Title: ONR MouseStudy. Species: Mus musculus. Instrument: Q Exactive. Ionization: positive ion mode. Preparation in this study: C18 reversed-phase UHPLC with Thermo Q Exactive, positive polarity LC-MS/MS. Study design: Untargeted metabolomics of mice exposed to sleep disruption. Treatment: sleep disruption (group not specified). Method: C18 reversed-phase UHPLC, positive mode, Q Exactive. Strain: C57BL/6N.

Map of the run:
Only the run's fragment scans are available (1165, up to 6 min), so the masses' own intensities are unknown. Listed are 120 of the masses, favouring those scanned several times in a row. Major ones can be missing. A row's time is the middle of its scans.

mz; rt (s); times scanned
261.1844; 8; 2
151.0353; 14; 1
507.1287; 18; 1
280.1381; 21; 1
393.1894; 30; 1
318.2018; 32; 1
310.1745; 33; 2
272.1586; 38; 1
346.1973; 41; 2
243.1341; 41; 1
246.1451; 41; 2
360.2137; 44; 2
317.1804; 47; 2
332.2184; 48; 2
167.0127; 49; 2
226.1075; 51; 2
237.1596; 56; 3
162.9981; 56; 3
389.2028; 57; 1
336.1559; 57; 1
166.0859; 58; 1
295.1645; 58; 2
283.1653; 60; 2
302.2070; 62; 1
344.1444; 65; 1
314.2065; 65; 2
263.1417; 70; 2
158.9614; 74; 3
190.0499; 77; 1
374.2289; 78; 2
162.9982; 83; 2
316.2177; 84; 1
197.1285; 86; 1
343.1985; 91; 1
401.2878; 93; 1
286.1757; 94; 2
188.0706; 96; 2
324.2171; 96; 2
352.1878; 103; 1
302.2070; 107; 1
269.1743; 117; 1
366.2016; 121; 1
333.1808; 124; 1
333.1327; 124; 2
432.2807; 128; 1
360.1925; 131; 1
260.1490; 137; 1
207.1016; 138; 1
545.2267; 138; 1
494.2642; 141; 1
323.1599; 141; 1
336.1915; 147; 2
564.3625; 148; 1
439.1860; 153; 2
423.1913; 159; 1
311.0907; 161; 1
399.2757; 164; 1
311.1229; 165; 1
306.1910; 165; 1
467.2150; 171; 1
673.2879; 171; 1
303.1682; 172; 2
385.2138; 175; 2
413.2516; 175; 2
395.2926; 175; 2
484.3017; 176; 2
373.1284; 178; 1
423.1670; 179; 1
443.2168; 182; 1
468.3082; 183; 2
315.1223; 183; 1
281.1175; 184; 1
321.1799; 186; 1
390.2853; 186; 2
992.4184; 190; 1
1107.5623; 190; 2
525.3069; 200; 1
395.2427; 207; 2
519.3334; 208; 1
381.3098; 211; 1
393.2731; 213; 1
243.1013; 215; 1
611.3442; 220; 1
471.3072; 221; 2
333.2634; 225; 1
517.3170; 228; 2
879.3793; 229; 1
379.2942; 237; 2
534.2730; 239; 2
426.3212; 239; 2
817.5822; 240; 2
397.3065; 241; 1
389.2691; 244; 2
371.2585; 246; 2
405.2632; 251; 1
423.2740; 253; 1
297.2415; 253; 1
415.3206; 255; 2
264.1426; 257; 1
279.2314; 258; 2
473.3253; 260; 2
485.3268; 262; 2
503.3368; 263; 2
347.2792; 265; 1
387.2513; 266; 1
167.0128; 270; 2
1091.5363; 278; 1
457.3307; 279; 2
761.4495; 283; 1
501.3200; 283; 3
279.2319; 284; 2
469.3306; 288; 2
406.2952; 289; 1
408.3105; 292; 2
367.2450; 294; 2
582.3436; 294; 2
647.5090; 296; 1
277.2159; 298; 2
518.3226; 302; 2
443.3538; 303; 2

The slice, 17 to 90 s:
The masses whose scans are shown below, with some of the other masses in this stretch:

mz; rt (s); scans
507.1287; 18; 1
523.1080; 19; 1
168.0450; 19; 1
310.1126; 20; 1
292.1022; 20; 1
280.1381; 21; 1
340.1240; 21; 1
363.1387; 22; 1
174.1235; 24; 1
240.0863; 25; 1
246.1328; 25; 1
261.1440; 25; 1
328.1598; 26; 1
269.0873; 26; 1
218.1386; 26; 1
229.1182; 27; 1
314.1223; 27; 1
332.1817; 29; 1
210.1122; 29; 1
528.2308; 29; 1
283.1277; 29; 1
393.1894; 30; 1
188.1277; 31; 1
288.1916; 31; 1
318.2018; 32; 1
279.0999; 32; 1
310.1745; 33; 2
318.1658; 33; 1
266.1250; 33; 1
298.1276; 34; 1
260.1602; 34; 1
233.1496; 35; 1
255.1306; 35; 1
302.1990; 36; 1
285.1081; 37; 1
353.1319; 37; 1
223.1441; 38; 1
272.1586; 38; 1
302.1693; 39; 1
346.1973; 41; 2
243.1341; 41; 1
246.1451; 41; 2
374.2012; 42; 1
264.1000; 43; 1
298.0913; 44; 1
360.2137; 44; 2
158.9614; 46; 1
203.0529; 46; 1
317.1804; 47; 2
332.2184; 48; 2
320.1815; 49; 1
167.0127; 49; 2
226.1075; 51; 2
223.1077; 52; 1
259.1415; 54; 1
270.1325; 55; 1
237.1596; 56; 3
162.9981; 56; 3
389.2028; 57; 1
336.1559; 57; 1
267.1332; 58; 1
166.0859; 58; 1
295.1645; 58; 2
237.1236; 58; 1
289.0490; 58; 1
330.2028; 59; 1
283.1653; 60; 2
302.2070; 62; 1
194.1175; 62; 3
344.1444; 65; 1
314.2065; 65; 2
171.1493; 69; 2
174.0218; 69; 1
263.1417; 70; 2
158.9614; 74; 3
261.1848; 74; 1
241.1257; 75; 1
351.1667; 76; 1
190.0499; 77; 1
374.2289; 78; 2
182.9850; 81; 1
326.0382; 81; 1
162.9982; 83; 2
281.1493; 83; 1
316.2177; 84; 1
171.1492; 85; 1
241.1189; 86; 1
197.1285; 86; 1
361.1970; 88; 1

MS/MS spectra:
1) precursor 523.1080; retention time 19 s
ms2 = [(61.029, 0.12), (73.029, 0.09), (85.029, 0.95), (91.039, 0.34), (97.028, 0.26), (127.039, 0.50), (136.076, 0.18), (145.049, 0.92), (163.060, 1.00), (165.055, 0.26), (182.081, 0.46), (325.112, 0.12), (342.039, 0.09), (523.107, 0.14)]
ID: Tentative composition C23H23O14+. (p = 0.64)

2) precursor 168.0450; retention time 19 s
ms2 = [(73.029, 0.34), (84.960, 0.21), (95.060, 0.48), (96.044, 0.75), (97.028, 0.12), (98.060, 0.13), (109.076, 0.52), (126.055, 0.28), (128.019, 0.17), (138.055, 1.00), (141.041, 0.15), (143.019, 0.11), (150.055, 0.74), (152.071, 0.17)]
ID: Fragments with one fitting formula: 95.060 C5H7N2+, 73.029 C3H5O2+. No confident formula. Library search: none.

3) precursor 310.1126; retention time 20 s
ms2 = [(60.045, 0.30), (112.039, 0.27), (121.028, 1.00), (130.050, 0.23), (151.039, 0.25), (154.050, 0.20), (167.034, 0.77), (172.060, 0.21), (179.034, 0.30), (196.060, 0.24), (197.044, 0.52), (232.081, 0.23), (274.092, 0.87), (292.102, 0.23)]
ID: Neutral formula C11H19NO9 ([M+H]+); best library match N-acetylneuraminate, SMILES CC(O)=NC1C(O)CC(O)(C(=O)O)OC1C(O)C(O)CO. Ambiguous: Aceneuramic acid (CC(=O)NC(C(O)CC(=O)C(=O)O)C(O)C(O)C(O)CO) fits too.

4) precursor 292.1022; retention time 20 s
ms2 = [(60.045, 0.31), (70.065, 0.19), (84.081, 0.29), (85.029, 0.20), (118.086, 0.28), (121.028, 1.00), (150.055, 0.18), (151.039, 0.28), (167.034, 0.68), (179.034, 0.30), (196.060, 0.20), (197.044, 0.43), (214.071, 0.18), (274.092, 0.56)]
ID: Elutes with scan 3, and together they fit one molecule, C11H19NO9, as [M+H]+ there and [M+H-H2O]+ here. So this ion is probably C11H18NO8+.

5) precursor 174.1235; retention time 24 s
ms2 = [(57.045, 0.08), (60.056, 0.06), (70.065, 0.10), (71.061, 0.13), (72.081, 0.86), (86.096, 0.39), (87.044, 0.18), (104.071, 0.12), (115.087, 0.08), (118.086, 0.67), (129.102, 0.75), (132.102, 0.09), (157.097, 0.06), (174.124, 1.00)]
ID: Fragment formulas: 129.102 C6H13N2O+, 118.086 C5H12NO2+, 72.081 C4H10N+. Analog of Gly-Val (CC(C)C(NC(=O)CN)C(=O)O); mass difference -0.9840, +HN -O. Likely C7H15N3O2, observed as [M+H]+. The scaffold is a hypothesis.

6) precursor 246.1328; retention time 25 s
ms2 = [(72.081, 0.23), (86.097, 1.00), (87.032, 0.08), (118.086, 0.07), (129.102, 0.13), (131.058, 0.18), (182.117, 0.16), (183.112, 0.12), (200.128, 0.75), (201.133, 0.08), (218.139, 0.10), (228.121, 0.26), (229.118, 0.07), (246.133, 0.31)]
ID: Composition C11H20NO5+; not identified further. (p = 0.95) Likely class: Carboxylic acids and derivatives.

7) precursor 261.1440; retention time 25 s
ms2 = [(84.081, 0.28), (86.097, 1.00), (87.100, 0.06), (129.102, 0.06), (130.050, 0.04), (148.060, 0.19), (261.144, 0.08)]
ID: Putatively Leu-Glu (C11H20N2O5, [M+H]+): CC(C)CC(N)C(=O)NC(CCC(=O)O)C(=O)O No standard was run, so an isomer is possible. Compound class: Organic acids and derivatives / Carboxylic acids and derivatives.

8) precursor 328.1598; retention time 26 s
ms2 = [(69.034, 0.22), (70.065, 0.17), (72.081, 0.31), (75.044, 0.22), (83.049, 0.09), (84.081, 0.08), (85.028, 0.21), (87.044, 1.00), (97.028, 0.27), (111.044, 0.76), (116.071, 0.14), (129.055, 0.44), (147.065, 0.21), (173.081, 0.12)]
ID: Peaks explained: 129.055 C6H9O3+, 111.044 C6H7O2+, 97.028 C5H5O2+, 87.044 C4H7O2+, 75.044 C3H7O2+, 69.034 C4H5O+. Composition C12H26NO9+; not identified further. (p = 0.99)

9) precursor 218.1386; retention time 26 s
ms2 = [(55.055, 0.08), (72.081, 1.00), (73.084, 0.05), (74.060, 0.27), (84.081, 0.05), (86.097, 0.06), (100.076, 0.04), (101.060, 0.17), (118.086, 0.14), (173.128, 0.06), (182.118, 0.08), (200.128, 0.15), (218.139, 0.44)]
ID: Fragment formulas: 101.060 C5H9O2+, 74.060 C3H8NO+, 72.081 C4H10N+. Composition C10H20NO4+; not identified further. (p = 1.00) Likely class: Carboxylic acids and derivatives.

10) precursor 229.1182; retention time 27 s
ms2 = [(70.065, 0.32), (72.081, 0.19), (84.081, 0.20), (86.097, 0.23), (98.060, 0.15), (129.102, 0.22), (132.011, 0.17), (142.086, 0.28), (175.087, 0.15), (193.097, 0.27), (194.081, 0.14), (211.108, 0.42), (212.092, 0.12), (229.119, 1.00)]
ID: Composition C10H17N2O4+; not identified further. (p = 0.97)

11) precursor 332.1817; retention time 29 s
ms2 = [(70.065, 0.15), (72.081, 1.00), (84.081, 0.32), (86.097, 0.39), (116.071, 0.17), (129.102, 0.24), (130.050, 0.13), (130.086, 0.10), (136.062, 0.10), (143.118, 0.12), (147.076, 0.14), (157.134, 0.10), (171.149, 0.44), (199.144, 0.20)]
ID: Assigned product ions: 171.149 C9H19N2O+, 72.081 C4H10N+. Likely formula C14H25N3O6 ([M+H]+, ion C14H26N3O6+). (p = 0.95).
Structure candidates for C14H25N3O6 [M+H]+, most likely first: Val-Val-Asp, CC(C)C(N)C(=O)NC(C(=O)NC(CC(=O)O)C(=O)O)C(C)C: 16% | other: 84%

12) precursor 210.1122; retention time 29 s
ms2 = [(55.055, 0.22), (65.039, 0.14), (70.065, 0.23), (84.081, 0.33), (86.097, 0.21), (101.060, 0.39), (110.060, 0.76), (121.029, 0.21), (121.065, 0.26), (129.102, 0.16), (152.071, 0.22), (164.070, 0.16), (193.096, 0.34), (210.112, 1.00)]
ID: Composition C11H16NO3+; not identified further. (p = 0.99)

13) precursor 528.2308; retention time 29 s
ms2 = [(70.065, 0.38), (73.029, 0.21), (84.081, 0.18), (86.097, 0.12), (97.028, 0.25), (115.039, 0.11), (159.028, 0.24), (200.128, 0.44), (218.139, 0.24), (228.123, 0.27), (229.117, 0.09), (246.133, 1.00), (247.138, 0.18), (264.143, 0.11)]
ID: Composition C21H38NO14+; not identified further. (p = 0.90)

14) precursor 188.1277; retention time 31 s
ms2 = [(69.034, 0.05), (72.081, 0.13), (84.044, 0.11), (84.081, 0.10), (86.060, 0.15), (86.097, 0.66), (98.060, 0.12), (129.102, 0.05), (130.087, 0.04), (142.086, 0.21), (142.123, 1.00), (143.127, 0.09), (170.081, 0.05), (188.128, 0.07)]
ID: Likely formula C9H17NO3 ([M+H]+, ion C9H18NO3+). (p = 0.95). Likely class: Carboxylic acids and derivatives.
Structure candidates for C9H17NO3 [M+H]+, most likely first: 4-methyl-2-(propanoylamino)pentanoic acid, CCC(=O)NC(CC(C)C)C(=O)O: 5% | 4-methyl-2-(2-oxopropylamino)pentanoic acid, CC(=O)CNC(CC(C)C)C(=O)O: 5% | 3-methyl-2-(propanoylamino)pentanoic acid, CCC(=O)NC(C(=O)O)C(C)CC (in silico): 4% | other: 86%

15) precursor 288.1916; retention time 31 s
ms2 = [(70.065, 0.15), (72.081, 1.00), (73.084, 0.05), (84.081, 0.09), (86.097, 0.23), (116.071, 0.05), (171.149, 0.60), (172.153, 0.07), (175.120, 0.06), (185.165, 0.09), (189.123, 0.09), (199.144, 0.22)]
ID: Likely formula C13H25N3O4 ([M+H]+, ion C13H26N3O4+). (p = 0.97).
Structure candidates for C13H25N3O4 [M+H]+, most likely first: Val-Val-Ala, CC(NC(=O)C(NC(=O)C(N)C(C)C)C(C)C)C(=O)O: 27% | Val-Ala-Val, CC(NC(=O)C(N)C(C)C)C(=O)NC(C(=O)O)C(C)C: 7% | other: 66%

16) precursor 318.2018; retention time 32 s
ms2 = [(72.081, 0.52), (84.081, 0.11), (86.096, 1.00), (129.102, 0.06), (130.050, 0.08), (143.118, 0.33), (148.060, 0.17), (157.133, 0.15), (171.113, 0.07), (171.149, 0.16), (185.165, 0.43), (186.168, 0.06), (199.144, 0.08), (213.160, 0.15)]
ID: Fragments: 185.165 C10H21N2O+, 143.118 C7H15N2O+, 86.096 C5H12N+, 72.081 C4H10N+. Likely formula C14H27N3O5 ([M+H]+, ion C14H28N3O5+). (p = 0.96)

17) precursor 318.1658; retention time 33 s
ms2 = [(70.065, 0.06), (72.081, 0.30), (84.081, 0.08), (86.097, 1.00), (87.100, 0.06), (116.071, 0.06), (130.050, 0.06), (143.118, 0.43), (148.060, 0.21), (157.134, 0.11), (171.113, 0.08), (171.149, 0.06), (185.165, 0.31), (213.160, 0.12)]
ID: Likely formula C13H23N3O6 ([M+H]+, ion C13H24N3O6+). (p = 0.98) Likely class: Polypeptides.

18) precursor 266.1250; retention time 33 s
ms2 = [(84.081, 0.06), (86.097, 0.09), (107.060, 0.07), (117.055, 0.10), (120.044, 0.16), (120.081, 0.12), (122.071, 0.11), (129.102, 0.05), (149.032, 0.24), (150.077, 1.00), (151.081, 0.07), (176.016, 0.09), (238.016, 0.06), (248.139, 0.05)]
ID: Likely formula C11H15N5O3 ([M+H]+, ion C11H16N5O3+). (p = 0.94) Likely class: Purine nucleosides.

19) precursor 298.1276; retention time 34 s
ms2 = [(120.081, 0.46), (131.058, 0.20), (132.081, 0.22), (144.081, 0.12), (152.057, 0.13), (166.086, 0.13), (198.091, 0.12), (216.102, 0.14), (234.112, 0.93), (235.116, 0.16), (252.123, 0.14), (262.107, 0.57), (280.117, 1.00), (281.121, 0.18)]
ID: Assigned ions: 280.117 C14H18NO5+, 234.112 C13H16NO3+. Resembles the [M+H]+ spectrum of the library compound (O=CC(NC(Cc1ccccc1)C(=O)O)C(O)C(O)C(O)CO, m/z 328.1391); the precursor differs by -CH2O. Formula C14H19NO6, [M+H]+. Treat the relationship as a lead only.

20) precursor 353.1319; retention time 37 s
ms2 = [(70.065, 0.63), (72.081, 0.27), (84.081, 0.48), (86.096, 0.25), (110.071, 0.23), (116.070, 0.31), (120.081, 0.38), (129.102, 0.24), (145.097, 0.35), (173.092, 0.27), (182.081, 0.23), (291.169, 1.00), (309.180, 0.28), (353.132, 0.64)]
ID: Composition C14H22N2NaO7+; not identified further. This ion alone may not settle the call. (p = 0.91)

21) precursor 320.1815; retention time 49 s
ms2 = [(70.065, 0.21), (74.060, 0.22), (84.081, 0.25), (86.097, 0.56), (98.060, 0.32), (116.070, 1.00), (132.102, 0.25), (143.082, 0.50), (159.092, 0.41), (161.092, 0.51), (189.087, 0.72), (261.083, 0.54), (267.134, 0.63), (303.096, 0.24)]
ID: Likely formula C13H25N3O6 ([M+H]+, ion C13H26N3O6+). (p = 0.96).
Structure candidates for C13H25N3O6 [M+H]+, most likely first: Ser-Thr-Ile, CCC(C)C(NC(=O)C(NC(=O)C(N)CO)C(C)O)C(=O)O: 7% | Ser-Thr-Leu, CC(C)CC(NC(=O)C(NC(=O)C(N)CO)C(C)O)C(=O)O: 6% | other: 87%

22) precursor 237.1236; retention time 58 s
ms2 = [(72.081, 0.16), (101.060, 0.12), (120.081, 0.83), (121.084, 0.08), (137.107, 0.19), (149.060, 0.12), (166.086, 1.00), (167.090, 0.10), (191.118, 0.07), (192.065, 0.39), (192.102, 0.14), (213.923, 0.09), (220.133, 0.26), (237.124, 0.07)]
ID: Formula C12H16N2O3, ion [M+H]+. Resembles Ala-phe (CC(N)C(=O)NC(Cc1ccccc1)C(=O)O) but not peak for peak; possibly an isomer. Class: Carboxylic acids and derivatives.

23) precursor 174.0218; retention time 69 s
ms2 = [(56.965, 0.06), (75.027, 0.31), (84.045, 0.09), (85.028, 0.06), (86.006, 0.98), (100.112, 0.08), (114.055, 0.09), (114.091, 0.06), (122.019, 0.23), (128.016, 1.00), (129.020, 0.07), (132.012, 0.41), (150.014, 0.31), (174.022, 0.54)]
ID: Assigned ions: 132.012 C4H6NO2S+, 128.016 C5H6NOS+, 86.006 C3H4NS+. Composition C6H8NO3S+; not identified further. (p = 0.94).
Structure candidates for C6H7NO3S [M+H]+, most likely first: 7-oxo-4-thia-1-azabicyclo[3.2.0]heptane-2-carboxylic acid, O=C(O)C1CSC2CC(=O)N21: 17% | CC(=O)C1=NC(C(=O)O)CS1 (in silico): 16% | 7-oxo-4-thia-1-azabicyclo[3.2.0]heptane-3-carboxylic acid, O=C(O)C1CN2C(=O)CC2S1: 4% | other: 63%

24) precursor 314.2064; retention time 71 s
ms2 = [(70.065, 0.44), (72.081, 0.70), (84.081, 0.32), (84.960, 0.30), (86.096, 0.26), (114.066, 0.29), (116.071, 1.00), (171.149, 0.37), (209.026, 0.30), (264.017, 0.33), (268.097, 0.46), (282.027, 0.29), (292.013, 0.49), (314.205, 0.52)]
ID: Fragments with one fitting formula: 116.071 C5H10NO2+, 114.066 C4H8N3O+, 84.081 C5H10N+, 72.081 C4H10N+, 70.065 C4H8N+. No confident formula. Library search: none.

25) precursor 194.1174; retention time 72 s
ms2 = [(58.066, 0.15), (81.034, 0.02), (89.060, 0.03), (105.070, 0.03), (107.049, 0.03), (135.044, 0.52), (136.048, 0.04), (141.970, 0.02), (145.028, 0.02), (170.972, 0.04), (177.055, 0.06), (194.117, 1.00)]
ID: Losses from the precursor: C3H9N to 135.044. Peaks explained: 135.044 C8H7O2+, 58.066 C3H8N+. [M]+ of C11H16NO2; best candidate, uncertain: (4-carboxyphenyl)methyl-trimethylazanium, C[N+](C)(C)Cc1ccc(C(=O)O)cc1. (p = 0.54).
Structure candidates for C11H16NO2 [M]+, most likely first: (4-carboxyphenyl)methyl-trimethylazanium, C[N+](C)(C)Cc1ccc(C(=O)O)cc1: 54% | (3-carboxyphenyl)methyl-trimethylazanium, C[N+](C)(C)Cc1cccc(C(=O)O)c1: 6% | other: 40%

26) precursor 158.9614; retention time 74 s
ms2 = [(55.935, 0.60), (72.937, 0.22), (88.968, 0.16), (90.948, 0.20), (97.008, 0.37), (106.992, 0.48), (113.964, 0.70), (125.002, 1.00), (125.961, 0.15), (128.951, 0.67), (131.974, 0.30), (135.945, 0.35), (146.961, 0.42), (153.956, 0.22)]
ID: Reads as salt cluster ion. (p = 0.80)

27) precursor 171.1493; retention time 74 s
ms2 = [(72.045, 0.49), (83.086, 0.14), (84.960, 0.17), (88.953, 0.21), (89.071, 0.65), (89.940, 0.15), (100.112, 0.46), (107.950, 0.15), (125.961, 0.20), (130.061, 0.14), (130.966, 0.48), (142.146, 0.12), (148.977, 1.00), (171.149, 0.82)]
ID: Tentative composition C9H19N2O+.

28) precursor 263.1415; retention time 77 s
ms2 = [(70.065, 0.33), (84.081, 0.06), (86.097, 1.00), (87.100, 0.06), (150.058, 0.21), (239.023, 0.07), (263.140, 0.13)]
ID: Likely formula C11H22N2O3S ([M+H]+, ion C11H23N2O3S+). (p = 0.93). Likely class: Carboxylic acids and derivatives.
Structure candidates for C11H22N2O3S [M+H]+, most likely first: Leu-met, CSCCC(NC(=O)C(N)CC(C)C)C(=O)O: 17% | H-Ile-Met-OH, CCC(C)C(N)C(=O)NC(CCSC)C(=O)O: 7% | other: 76%

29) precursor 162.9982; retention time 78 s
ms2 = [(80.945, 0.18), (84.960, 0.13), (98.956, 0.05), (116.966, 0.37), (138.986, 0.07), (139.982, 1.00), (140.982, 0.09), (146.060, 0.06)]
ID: Reads as inorganic or metal-containing ion. (p = 0.80)

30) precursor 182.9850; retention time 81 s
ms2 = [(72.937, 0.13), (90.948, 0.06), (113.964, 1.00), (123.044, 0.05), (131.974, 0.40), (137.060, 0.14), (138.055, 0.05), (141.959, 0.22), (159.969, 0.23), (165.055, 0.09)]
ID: Reads as inorganic or metal-containing ion. (p = 0.80)

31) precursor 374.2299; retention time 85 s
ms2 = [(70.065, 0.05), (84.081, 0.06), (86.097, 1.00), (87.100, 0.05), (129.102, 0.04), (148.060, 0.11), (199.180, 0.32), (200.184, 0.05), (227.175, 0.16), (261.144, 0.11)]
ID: [M+H]+ of C17H31N3O6; a weak lead is Ile-Ile-Glu, CCC(C)C(N)C(=O)NC(C(=O)NC(CCC(=O)O)C(=O)O)C(C)CC or something close to it. (p = 0.51).
Structure candidates for C17H31N3O6 [M+H]+, most likely first: Ile-Ile-Glu, CCC(C)C(N)C(=O)NC(C(=O)NC(CCC(=O)O)C(=O)O)C(C)CC: 17% | Leu-Leu-Glu, CC(C)CC(N)C(=O)NC(CC(C)C)C(=O)NC(CCC(=O)O)C(=O)O: 10% | Ile-Leu-Glu, CCC(C)C(N)C(=O)NC(CC(C)C)C(=O)NC(CCC(=O)O)C(=O)O: 7% | Leu-Ile-Glu, CCC(C)C(NC(=O)C(N)CC(C)C)C(=O)NC(CCC(=O)O)C(=O)O: 5% | other: 61%

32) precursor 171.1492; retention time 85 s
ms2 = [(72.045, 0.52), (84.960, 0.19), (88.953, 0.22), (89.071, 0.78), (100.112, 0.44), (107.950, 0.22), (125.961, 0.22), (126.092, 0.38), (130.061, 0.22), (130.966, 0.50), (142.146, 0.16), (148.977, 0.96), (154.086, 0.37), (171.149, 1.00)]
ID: Losses from the precursor: C2H7N to 126.092. Peaks explained: 89.071 C3H9N2O+, 72.045 C3H6NO+. Likely formula C9H18N2O ([M+H]+, ion C9H19N2O+).

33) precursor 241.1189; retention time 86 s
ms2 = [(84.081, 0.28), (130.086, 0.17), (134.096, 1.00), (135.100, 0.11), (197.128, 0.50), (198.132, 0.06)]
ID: Peaks explained: 197.128 C10H17N2O2+, 134.096 C9H12N+, 84.081 C5H10N+. Likely formula C11H16N2O4 ([M+H]+, ion C11H17N2O4+). (p = 0.91). Likely class: Carboxylic acids and derivatives.
Structure candidates for C11H16N2O4 [M+H]+, most likely first: NC(CCCCn1cccc1C(=O)O)C(=O)O (in silico): 12% | other: 88%

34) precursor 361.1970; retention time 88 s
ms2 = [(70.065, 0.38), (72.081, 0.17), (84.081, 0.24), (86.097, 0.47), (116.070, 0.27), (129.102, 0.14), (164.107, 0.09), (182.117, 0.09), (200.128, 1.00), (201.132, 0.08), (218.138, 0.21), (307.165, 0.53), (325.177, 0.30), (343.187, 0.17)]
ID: Assigned ions: 307.165 C16H23N2O4+, 200.128 C10H18NO3+, 86.097 C5H12N+. Likely formula C16H28N2O7 ([M+H]+, ion C16H29N2O7+). (p = 0.86) Likely class: Carboxylic acids and derivatives.

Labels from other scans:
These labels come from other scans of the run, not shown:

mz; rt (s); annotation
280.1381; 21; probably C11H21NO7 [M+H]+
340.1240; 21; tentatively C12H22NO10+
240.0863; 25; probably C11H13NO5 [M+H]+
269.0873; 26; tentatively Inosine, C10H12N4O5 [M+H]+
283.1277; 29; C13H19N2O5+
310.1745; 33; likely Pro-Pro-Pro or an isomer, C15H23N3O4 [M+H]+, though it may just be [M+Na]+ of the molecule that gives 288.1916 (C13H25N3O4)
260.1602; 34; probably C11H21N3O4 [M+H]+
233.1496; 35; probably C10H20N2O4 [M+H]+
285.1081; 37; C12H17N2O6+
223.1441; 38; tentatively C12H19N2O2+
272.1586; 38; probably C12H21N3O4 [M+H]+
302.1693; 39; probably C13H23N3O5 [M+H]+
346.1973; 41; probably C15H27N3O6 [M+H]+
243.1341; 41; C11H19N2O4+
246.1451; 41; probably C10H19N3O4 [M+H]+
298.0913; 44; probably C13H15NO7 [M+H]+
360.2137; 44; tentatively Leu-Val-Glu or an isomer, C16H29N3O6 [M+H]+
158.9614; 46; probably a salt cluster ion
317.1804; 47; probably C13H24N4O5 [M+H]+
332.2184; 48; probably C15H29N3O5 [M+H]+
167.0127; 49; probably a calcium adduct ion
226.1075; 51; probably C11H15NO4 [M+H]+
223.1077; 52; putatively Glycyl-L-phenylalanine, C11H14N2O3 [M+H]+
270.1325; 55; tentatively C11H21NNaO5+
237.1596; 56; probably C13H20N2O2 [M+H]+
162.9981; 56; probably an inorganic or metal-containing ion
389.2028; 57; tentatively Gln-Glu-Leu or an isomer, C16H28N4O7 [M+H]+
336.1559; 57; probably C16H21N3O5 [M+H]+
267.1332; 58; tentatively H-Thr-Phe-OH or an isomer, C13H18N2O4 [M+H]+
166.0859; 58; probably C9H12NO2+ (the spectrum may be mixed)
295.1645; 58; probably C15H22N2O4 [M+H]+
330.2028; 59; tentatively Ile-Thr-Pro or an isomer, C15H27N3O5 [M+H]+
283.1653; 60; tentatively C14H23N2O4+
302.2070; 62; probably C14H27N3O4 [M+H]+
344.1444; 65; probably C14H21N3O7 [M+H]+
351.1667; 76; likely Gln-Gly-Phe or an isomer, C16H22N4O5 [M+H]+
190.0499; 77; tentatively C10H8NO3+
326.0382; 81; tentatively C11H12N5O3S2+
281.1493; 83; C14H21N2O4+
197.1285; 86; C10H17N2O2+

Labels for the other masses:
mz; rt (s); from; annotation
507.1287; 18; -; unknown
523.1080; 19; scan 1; tentatively C23H23O14+
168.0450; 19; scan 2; unknown
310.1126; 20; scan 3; putatively N-acetylneuraminate or an isomer, C11H19NO9 [M+H]+
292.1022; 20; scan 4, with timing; probably [M+H-H2O]+ of the molecule that gives 310.1126 (putatively N-acetylneuraminate or an isomer)
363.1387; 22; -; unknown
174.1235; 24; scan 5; probably C7H15N3O2 [M+H]+
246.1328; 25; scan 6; C11H20NO5+
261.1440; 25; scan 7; putatively Leu-Glu or an isomer, C11H20N2O5 [M+H]+
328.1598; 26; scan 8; C12H26NO9+
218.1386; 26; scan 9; C10H20NO4+
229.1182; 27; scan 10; C10H17N2O4+
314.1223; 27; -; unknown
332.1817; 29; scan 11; probably C14H25N3O6 [M+H]+
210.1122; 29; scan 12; C11H16NO3+
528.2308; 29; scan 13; C21H38NO14+
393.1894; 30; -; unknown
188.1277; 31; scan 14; probably C9H17NO3 [M+H]+
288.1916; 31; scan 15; probably C13H25N3O4 [M+H]+
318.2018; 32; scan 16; probably C14H27N3O5 [M+H]+
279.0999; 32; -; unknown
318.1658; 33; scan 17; probably C13H23N3O6 [M+H]+
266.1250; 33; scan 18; probably C11H15N5O3 [M+H]+
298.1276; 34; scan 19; probably C14H19NO6 [M+H]+
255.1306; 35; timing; probably [M+Na]+ of the molecule that gives 233.1496 (C10H20N2O4)
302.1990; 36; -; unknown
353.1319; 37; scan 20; probably C14H22N2NaO7+
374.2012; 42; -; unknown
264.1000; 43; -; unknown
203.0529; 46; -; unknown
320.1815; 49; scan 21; probably C13H25N3O6 [M+H]+
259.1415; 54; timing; probably [M+Na]+ of the molecule that gives 237.1596 (C13H20N2O2)
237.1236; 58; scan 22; tentatively Ala-phe or an isomer, C12H16N2O3 [M+H]+
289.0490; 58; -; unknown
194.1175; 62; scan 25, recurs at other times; tentatively (4-carboxyphenyl)methyl-trimethylazanium, C11H16NO2 [M]+, usually a lab contaminant (perhaps background, or a peak's tail)
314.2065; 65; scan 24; unknown
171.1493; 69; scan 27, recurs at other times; tentatively C9H19N2O+ (perhaps background, or a peak's tail)
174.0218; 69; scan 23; C6H8NO3S+
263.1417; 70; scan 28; probably C11H22N2O3S [M+H]+
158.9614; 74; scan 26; probably a salt cluster ion
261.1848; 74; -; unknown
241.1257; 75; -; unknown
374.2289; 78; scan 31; tentatively Ile-Ile-Glu or an isomer, C17H31N3O6 [M+H]+
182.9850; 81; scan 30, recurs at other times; probably an inorganic or metal-containing ion (perhaps background, or a peak's tail)
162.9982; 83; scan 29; probably an inorganic or metal-containing ion
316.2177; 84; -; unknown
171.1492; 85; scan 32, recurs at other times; probably C9H18N2O [M+H]+ (perhaps background, or a peak's tail)
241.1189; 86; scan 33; probably C11H16N2O4 [M+H]+
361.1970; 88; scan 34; probably C16H28N2O7 [M+H]+

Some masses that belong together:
- At 20 s, 2 masses probably come from one molecule, putatively N-acetylneuraminate or an isomer (C11H19NO9): 310.1126 [M+H]+ and 292.1022 [M+H-H2O]+.
- At 35 s, 2 masses probably come from one molecule, C10H20N2O4: 233.1496 [M+H]+ and 255.1306 [M+Na]+.
- At 56 s, 2 masses probably come from one molecule, C13H20N2O2: 237.1596 [M+H]+ and 259.1415 [M+Na]+.